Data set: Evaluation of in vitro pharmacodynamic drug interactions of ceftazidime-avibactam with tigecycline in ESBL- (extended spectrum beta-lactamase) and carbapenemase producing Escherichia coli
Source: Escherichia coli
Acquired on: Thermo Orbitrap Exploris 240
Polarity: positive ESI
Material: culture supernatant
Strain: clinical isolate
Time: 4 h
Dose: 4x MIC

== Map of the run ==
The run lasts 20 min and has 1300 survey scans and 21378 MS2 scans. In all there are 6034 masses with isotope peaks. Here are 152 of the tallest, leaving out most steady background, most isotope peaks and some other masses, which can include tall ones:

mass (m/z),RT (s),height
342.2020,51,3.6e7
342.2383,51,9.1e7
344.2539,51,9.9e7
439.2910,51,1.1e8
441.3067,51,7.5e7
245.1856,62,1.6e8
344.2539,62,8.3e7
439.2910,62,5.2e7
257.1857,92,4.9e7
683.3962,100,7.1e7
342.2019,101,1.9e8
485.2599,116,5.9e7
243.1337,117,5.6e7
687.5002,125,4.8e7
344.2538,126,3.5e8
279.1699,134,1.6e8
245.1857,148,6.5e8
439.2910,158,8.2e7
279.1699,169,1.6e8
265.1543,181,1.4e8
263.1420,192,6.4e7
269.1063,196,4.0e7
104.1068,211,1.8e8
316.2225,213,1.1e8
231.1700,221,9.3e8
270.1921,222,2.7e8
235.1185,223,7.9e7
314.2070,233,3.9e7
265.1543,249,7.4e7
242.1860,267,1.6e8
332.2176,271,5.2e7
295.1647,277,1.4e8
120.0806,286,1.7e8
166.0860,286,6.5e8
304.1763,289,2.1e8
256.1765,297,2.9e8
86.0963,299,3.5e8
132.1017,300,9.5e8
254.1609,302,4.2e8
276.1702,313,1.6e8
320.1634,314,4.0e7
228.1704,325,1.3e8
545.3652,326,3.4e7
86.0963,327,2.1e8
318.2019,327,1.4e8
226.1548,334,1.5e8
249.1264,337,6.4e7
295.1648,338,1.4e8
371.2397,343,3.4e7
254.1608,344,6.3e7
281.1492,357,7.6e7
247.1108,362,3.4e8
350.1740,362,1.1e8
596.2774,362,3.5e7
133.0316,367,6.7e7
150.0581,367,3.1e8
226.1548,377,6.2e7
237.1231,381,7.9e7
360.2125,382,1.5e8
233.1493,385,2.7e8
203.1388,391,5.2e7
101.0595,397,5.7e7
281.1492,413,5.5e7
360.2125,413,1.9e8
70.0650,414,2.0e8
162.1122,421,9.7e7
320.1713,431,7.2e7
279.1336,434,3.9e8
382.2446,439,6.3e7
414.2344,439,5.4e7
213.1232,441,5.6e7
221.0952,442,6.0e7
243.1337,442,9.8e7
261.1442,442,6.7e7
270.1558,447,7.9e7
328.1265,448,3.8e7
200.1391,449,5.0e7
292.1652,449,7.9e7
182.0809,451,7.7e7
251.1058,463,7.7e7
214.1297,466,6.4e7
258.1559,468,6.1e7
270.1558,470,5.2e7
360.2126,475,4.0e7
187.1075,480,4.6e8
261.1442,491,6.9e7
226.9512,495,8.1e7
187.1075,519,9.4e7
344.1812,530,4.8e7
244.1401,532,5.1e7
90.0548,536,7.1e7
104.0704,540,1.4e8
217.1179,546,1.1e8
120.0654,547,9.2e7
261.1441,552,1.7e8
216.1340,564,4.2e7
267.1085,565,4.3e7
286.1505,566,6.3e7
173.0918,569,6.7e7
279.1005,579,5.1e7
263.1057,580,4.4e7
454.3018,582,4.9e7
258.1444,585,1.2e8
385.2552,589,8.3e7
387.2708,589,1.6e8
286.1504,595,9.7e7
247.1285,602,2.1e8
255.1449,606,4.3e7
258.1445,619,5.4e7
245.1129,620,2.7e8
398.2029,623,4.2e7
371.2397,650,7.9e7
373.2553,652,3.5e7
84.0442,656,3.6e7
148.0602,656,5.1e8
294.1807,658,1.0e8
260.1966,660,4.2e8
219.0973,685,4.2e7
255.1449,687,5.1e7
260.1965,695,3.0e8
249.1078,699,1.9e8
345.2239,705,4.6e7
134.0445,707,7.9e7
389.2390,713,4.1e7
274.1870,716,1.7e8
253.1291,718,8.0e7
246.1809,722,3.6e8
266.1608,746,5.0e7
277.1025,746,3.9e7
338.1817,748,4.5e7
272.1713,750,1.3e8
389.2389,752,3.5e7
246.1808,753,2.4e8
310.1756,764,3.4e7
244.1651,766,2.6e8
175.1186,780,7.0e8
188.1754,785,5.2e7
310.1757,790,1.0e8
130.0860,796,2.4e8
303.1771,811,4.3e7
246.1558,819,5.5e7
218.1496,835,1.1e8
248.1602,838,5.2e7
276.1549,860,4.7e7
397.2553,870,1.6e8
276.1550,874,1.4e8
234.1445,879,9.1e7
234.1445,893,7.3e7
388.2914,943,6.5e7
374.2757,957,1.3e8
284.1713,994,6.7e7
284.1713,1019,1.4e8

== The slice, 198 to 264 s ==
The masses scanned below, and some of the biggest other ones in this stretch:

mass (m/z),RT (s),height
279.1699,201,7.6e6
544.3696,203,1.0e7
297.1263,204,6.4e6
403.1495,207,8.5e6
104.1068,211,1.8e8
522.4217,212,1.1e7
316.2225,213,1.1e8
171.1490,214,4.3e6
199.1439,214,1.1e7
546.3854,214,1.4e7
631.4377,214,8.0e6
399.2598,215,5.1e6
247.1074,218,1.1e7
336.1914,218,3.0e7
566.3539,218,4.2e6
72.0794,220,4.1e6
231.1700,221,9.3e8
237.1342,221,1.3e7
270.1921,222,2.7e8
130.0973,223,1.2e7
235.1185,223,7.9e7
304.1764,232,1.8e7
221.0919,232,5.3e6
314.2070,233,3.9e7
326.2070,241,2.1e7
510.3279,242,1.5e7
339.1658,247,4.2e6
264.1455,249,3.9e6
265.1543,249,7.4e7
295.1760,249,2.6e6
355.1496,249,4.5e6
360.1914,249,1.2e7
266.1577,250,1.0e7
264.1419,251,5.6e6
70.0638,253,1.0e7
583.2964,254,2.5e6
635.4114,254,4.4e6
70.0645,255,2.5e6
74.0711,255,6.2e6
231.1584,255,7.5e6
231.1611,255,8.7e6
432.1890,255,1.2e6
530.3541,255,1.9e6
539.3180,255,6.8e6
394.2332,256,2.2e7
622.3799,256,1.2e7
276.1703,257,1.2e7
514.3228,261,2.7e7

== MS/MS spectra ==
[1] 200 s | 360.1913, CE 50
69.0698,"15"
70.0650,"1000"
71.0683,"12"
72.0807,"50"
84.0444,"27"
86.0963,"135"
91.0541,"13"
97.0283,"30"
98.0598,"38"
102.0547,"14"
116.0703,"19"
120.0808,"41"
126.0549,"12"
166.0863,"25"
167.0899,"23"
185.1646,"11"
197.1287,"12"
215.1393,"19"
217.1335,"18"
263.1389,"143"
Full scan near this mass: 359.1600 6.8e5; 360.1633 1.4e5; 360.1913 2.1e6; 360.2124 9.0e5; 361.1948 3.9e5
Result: Likely Pro-Pro-Phe, O=C(O)C(Cc1ccccc1)NC(=O)C1CCCN1C(=O)C1CCCN1 or a close isomer (C19H25N3O4, [M+H]+).
Peak formulas, by exact mass: 263.1389: C14H19N2O3+ (loss of C5H7NO) | 120.0808: C8H10N+ | 86.0963: C5H12N+ | 72.0807: C4H10N+ | 70.0650: C4H8N+

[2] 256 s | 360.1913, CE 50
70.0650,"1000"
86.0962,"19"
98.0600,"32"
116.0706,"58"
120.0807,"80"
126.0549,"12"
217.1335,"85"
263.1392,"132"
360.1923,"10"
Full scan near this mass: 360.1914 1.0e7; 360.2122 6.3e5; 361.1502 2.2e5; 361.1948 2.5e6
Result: Likely Pro-Pro-Phe, O=C(O)C(Cc1ccccc1)NC(=O)C1CCCN1C(=O)C1CCCN1 or a close isomer (C19H25N3O4, [M+H]+).
Peak formulas, by exact mass: 360.1923: precursor | 263.1392: C14H19N2O3+ (loss of C5H7NO) | 217.1335: C13H17N2O+ | 120.0807: C8H10N+ | 116.0706: C5H10NO2+ | 70.0650: C4H8N+

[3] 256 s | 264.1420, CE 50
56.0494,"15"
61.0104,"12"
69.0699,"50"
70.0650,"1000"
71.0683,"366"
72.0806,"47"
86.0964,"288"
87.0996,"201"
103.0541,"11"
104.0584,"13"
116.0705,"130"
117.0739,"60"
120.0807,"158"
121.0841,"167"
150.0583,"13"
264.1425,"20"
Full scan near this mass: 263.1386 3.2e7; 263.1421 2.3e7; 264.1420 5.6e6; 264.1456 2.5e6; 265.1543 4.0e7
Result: Best ion formula, uncertain: C14H19N2O3+. What was isolated is the M+1 isotope of that ion.

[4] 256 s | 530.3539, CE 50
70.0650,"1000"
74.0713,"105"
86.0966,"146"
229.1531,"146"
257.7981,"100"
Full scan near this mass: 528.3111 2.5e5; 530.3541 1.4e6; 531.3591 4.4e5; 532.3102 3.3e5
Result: Small ions: 86.0966 C5H12N+, 74.0713 C2H8N3+, 70.0650 C4H8N+. Commonly read as 70.0650 (proline immonium), though other structures fit. No formula scored well. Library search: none.

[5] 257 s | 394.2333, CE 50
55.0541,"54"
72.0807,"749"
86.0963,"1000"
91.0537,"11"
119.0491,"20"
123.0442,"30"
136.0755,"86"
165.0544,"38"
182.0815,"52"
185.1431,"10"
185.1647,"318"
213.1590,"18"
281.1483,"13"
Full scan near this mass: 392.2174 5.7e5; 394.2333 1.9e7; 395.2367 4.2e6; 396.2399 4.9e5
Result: Tentatively Leu-Val-Tyr, CC(C)CC(N)C(=O)NC(C(=O)NC(Cc1ccc(O)cc1)C(=O)O)C(C)C or a related isomer (C20H31N3O5, [M+H]+). Class: Polypeptides.
Peak formulas, by exact mass: 185.1647: C10H21N2O+ | 182.0815: C9H12NO3+ | 136.0755: C8H10NO+ | 86.0963: C5H12N+ | 72.0807: C4H10N+ | 55.0541: C4H7+
Chance of each structure for C20H31N3O5 [M+H]+: Leu-Val-Tyr, CC(C)CC(N)C(=O)NC(C(=O)NC(Cc1ccc(O)cc1)C(=O)O)C(C)C 41% | Ile-Val-Tyr, CCC(C)C(N)C(=O)NC(C(=O)NC(Cc1ccc(O)cc1)C(=O)O)C(C)C 12% | none of these 47%

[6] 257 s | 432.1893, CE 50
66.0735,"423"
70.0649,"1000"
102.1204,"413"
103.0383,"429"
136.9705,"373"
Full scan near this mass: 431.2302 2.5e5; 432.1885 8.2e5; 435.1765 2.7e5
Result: Elutes with scan 5, and together they fit one molecule, C20H31N3O5, as [M+H]+ there and [M+K]+ here. That would make the ion C20H31KN3O5+.
Peak formulas, by exact mass: 103.0383: C4H7O3+ | 70.0649: C4H8N+

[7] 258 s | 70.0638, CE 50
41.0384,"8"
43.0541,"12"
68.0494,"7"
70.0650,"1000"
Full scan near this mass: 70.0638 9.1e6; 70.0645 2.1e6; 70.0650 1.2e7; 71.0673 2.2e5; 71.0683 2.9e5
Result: Best ion formula, uncertain: C4H8N+.
Peak formulas, by exact mass: 70.0650: precursor | 43.0541: C3H7+ (loss of HCN) | 41.0384: C3H5+ (loss of CH3N)

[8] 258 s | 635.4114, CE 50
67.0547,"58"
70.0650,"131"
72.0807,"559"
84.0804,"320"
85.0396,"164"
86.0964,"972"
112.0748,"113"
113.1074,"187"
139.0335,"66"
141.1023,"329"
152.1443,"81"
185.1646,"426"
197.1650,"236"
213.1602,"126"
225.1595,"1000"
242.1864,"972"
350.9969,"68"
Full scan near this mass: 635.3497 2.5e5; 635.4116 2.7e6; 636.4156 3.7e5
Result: Best ion formula, uncertain: C32H55N6O7+.
Peak formulas, by exact mass: 242.1864: C12H24N3O2+ | 225.1595: C12H21N2O2+ | 213.1602: C11H21N2O2+ | 197.1650: C11H21N2O+ | 185.1646: C10H21N2O+ | 141.1023: C7H13N2O+ | 113.1074: C6H13N2+ | 112.0748: C6H10NO+ | 86.0964: C5H12N+ | 85.0396: C3H5N2O+ | 84.0804: C5H10N+ | 72.0807: C4H10N+ | 70.0650: C4H8N+ | 67.0547: C5H7+

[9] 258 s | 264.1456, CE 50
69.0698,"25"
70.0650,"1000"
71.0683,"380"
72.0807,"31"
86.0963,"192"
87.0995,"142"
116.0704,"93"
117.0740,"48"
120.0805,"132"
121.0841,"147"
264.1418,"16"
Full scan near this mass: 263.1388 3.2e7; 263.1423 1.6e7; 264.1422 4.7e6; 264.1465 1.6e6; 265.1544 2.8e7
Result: Ion C11H23N2O3S+, likely [M+H]+ of C11H22N2O3S; structure open. Class: Carboxylic acids and derivatives. What was isolated is the M+1 isotope of that ion. The spectrum may be mixed.

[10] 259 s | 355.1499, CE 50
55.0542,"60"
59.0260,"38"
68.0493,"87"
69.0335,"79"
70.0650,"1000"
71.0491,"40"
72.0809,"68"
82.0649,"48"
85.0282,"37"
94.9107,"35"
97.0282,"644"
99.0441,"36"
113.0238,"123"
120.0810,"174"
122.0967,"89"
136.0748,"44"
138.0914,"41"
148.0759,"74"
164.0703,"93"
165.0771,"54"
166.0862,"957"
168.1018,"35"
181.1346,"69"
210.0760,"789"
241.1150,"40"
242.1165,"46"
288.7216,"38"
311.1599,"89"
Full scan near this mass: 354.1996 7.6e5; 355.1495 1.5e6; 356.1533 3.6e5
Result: Ion C16H23N2O7+, likely [M+H]+ of C16H22N2O7; structure open.
Peak formulas, by exact mass: 311.1599: C15H23N2O5+ (loss of CO2) | 242.1165: C15H16NO2+ | 210.0760: C10H12NO4+ | 166.0862: C9H12NO2+ | 164.0703: C9H10NO2+ | 148.0759: C9H10NO+ | 138.0914: C8H12NO+ | 136.0748: C8H10NO+ | 122.0967: C8H12N+ | 120.0810: C8H10N+ | 113.0238: C5H5O3+ | 97.0282: C5H5O2+ | 82.0649: C5H8N+ | 72.0809: C4H10N+ | 71.0491: C4H7O+ | 70.0650: C4H8N+ | 69.0335: C4H5O+ | 68.0493: C4H6N+ | 55.0542: C4H7+

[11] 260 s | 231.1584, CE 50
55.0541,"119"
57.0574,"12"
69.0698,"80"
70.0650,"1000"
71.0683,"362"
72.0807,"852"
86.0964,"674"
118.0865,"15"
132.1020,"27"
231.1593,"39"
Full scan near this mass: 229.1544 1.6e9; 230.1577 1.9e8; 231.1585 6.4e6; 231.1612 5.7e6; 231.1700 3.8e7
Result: Small ions: 86.0964 C5H12N+, 72.0807 C4H10N+, 70.0650 C4H8N+, 69.0698 C5H9+, 55.0541 C4H7+. Commonly read as 86.0964 (leucine or isoleucine immonium), 70.0650 (proline immonium), though other structures fit. No formula scored well. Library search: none. The spectrum may be mixed.

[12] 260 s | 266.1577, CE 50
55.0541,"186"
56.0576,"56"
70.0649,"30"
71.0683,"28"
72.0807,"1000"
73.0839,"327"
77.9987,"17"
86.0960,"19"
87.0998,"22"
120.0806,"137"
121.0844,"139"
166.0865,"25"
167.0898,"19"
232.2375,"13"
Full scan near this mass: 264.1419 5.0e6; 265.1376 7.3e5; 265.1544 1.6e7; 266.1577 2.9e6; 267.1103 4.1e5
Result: Likely Valylphenylalanine, CC(C)C(N)C(=O)NC(Cc1ccccc1)C(=O)O or a close isomer (C14H20N2O3, [M+H]+). What was isolated is the M+1 isotope of that ion.

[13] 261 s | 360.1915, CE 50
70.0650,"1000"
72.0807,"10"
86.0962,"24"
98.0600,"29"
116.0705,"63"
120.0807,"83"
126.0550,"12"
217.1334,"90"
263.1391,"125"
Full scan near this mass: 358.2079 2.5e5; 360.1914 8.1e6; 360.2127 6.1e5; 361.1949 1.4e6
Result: Likely Pro-Pro-Phe, O=C(O)C(Cc1ccccc1)NC(=O)C1CCCN1C(=O)C1CCCN1 or a close isomer (C19H25N3O4, [M+H]+).
Peak formulas, by exact mass: 263.1391: C14H19N2O3+ (loss of C5H7NO) | 217.1334: C13H17N2O+ | 120.0807: C8H10N+ | 116.0705: C5H10NO2+ | 70.0650: C4H8N+

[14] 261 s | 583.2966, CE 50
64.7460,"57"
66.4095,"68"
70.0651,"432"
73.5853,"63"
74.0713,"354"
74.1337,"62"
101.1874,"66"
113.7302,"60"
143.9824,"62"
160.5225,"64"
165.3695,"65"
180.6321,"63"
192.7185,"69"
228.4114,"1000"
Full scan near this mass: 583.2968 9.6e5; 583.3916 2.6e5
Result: Best ion formula, uncertain: C27H43N4O10+. Another ion of the same compound would help confirm this. Some main peaks are unassigned, so the spectrum may be mixed.

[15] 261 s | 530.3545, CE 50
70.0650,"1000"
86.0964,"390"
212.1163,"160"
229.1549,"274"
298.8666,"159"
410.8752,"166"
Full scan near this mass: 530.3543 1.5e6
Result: Small ions: 86.0964 C5H12N+, 70.0650 C4H8N+. Commonly read as 86.0964 (leucine or isoleucine immonium), 70.0650 (proline immonium), though other structures fit. No formula scored well. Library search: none.

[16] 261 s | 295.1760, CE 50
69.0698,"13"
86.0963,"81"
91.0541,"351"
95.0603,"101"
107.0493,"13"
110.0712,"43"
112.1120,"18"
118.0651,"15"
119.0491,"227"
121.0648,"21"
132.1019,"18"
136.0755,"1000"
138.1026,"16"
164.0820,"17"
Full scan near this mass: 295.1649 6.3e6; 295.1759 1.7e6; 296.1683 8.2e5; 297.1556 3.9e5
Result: Best ion formula, uncertain: C14H23N4O3+. The spectrum may be mixed.
Peak formulas, by exact mass: 136.0755: C8H10NO+ | 119.0491: C8H7O+ | 110.0712: C5H8N3+ | 95.0603: C5H7N2+ | 91.0541: C7H7+ | 86.0963: C5H12N+

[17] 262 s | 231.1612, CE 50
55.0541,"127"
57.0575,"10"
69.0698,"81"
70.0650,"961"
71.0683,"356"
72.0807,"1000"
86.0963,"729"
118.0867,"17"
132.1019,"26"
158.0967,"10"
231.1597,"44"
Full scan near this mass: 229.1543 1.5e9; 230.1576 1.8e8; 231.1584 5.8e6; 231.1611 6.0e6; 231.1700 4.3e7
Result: Best ion formula, uncertain: C13H19N4+. The spectrum may be mixed.
Peak formulas, by exact mass: 231.1597: precursor | 86.0963: C5H12N+ | 72.0807: C4H10N+ | 70.0650: C4H8N+ | 69.0698: C5H9+ | 55.0541: C4H7+

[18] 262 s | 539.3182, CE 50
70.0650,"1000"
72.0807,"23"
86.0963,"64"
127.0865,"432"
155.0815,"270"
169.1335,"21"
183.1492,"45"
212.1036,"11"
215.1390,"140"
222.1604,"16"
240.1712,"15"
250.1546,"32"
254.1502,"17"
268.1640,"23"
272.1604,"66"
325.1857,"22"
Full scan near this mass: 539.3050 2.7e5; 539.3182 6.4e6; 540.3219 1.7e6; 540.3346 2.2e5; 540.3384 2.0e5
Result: Tentatively CCC(C)C(NC(=O)C1CCCN1C(=O)CN)C(=O)NCC(=O)N1CCCC1C(=O)NC(C(=O)O)C(C)C or a related isomer (C25H42N6O7, [M+H]+).
Peak formulas, by exact mass: 272.1604: C12H22N3O4+ | 215.1390: C10H19N2O3+ | 183.1492: C10H19N2O+ | 155.0815: C7H11N2O2+ | 127.0865: C6H11N2O+ | 86.0963: C5H12N+ | 70.0650: C4H8N+
Chance of each structure for C25H42N6O7 [M+H]+: CCC(C)C(NC(=O)C1CCCN1C(=O)CN)C(=O)NCC(=O)N1CCCC1C(=O)NC(C(=O)O)C(C)C 24% | CC(C)CC(NC(=O)C1CCCN1C(=O)CN)C(=O)NCC(=O)N1CCCC1C(=O)NC(C(=O)O)C(C)C (in silico) 5% | none of these 71%

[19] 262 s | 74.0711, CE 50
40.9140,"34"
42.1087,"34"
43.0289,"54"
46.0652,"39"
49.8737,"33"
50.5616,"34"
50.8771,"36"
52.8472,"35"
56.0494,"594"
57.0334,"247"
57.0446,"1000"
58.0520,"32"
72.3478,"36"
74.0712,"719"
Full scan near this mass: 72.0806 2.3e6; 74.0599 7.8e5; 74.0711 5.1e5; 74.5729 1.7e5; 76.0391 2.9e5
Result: Ion C2H8N3+, likely [M+H]+ of C2H7N3; structure open. Class: Organonitrogen compounds. The spectrum may be mixed.
Peak formulas, by exact mass: 74.0712: precursor | 57.0446: C2H5N2+ (loss of NH3)

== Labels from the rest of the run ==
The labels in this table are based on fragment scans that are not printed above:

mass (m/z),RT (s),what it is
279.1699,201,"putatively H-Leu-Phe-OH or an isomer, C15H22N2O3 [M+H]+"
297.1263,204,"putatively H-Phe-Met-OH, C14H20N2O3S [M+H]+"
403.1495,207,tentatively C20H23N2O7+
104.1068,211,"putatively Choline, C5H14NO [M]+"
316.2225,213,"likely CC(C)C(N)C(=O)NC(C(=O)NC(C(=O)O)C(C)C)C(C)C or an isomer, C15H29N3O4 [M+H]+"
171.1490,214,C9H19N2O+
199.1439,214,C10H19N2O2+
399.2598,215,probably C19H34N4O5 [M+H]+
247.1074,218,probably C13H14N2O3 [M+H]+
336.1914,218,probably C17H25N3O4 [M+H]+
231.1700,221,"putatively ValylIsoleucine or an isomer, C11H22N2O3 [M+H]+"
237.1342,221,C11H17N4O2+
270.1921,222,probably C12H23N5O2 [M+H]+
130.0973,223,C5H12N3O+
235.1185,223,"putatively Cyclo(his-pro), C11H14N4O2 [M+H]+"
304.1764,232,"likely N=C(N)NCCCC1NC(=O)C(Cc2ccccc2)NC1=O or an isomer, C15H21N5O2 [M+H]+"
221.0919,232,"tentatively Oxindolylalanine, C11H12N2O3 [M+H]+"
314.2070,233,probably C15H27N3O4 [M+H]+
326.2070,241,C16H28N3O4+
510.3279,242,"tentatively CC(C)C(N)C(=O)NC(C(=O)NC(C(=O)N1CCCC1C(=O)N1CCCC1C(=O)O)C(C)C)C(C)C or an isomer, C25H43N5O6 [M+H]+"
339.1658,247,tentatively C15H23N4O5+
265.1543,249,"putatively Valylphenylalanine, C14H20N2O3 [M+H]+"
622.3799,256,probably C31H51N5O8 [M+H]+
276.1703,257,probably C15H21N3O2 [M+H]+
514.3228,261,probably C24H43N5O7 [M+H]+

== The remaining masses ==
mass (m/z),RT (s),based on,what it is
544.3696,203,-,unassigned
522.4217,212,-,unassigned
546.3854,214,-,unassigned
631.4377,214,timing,probably [2M+H]+ of the molecule that gives 316.2225 (likely CC(C)C(N)C(=O)NC(C(=O)NC(C(=O)O)C(C)C)C(C)C or an isomer)
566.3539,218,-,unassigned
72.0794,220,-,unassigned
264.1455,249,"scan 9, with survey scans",probably an isotope peak of 263.1421
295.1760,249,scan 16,tentatively C14H23N4O3+ (the spectrum may be mixed)
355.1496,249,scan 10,probably C16H22N2O7 [M+H]+
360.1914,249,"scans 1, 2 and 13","likely Pro-Pro-Phe or an isomer, C19H25N3O4 [M+H]+"
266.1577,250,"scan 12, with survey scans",probably an isotope peak of 265.1543
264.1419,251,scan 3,perhaps an isotope peak of C14H19N2O3+
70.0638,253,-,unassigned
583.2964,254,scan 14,tentatively C27H43N4O10+ (the spectrum may be mixed)
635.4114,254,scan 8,tentatively C32H55N6O7+
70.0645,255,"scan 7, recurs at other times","tentatively C4H8N+ (perhaps background, or a peak's tail)"
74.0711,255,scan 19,probably C2H7N3 [M+H]+ (the spectrum may be mixed)
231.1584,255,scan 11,unassigned
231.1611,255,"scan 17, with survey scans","probably an isotope peak of 229.1543, and not the ion that its scan alone suggests"
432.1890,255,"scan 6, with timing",probably [M+K]+ of the molecule that gives 394.2332 (tentatively Leu-Val-Tyr or an isomer)
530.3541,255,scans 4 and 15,unassigned
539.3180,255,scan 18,"tentatively CCC(C)C(NC(=O)C1CCCN1C(=O)CN)C(=O)NCC(=O)N1CCCC1C(=O)NC(C(=O)O)C(C)C or an isomer, C25H42N6O7 [M+H]+"
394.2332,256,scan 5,"tentatively Leu-Val-Tyr or an isomer, C20H31N3O5 [M+H]+"

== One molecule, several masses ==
- At 213 s, 2 masses probably come from one molecule, likely CC(C)C(N)C(=O)NC(C(=O)NC(C(=O)O)C(C)C)C(C)C or an isomer (C15H29N3O4): 316.2225 [M+H]+ and 631.4377 [2M+H]+.
- At 256 s, 2 masses probably come from one molecule, tentatively Leu-Val-Tyr or an isomer (C20H31N3O5): 394.2332 [M+H]+ and 432.1890 [M+K]+.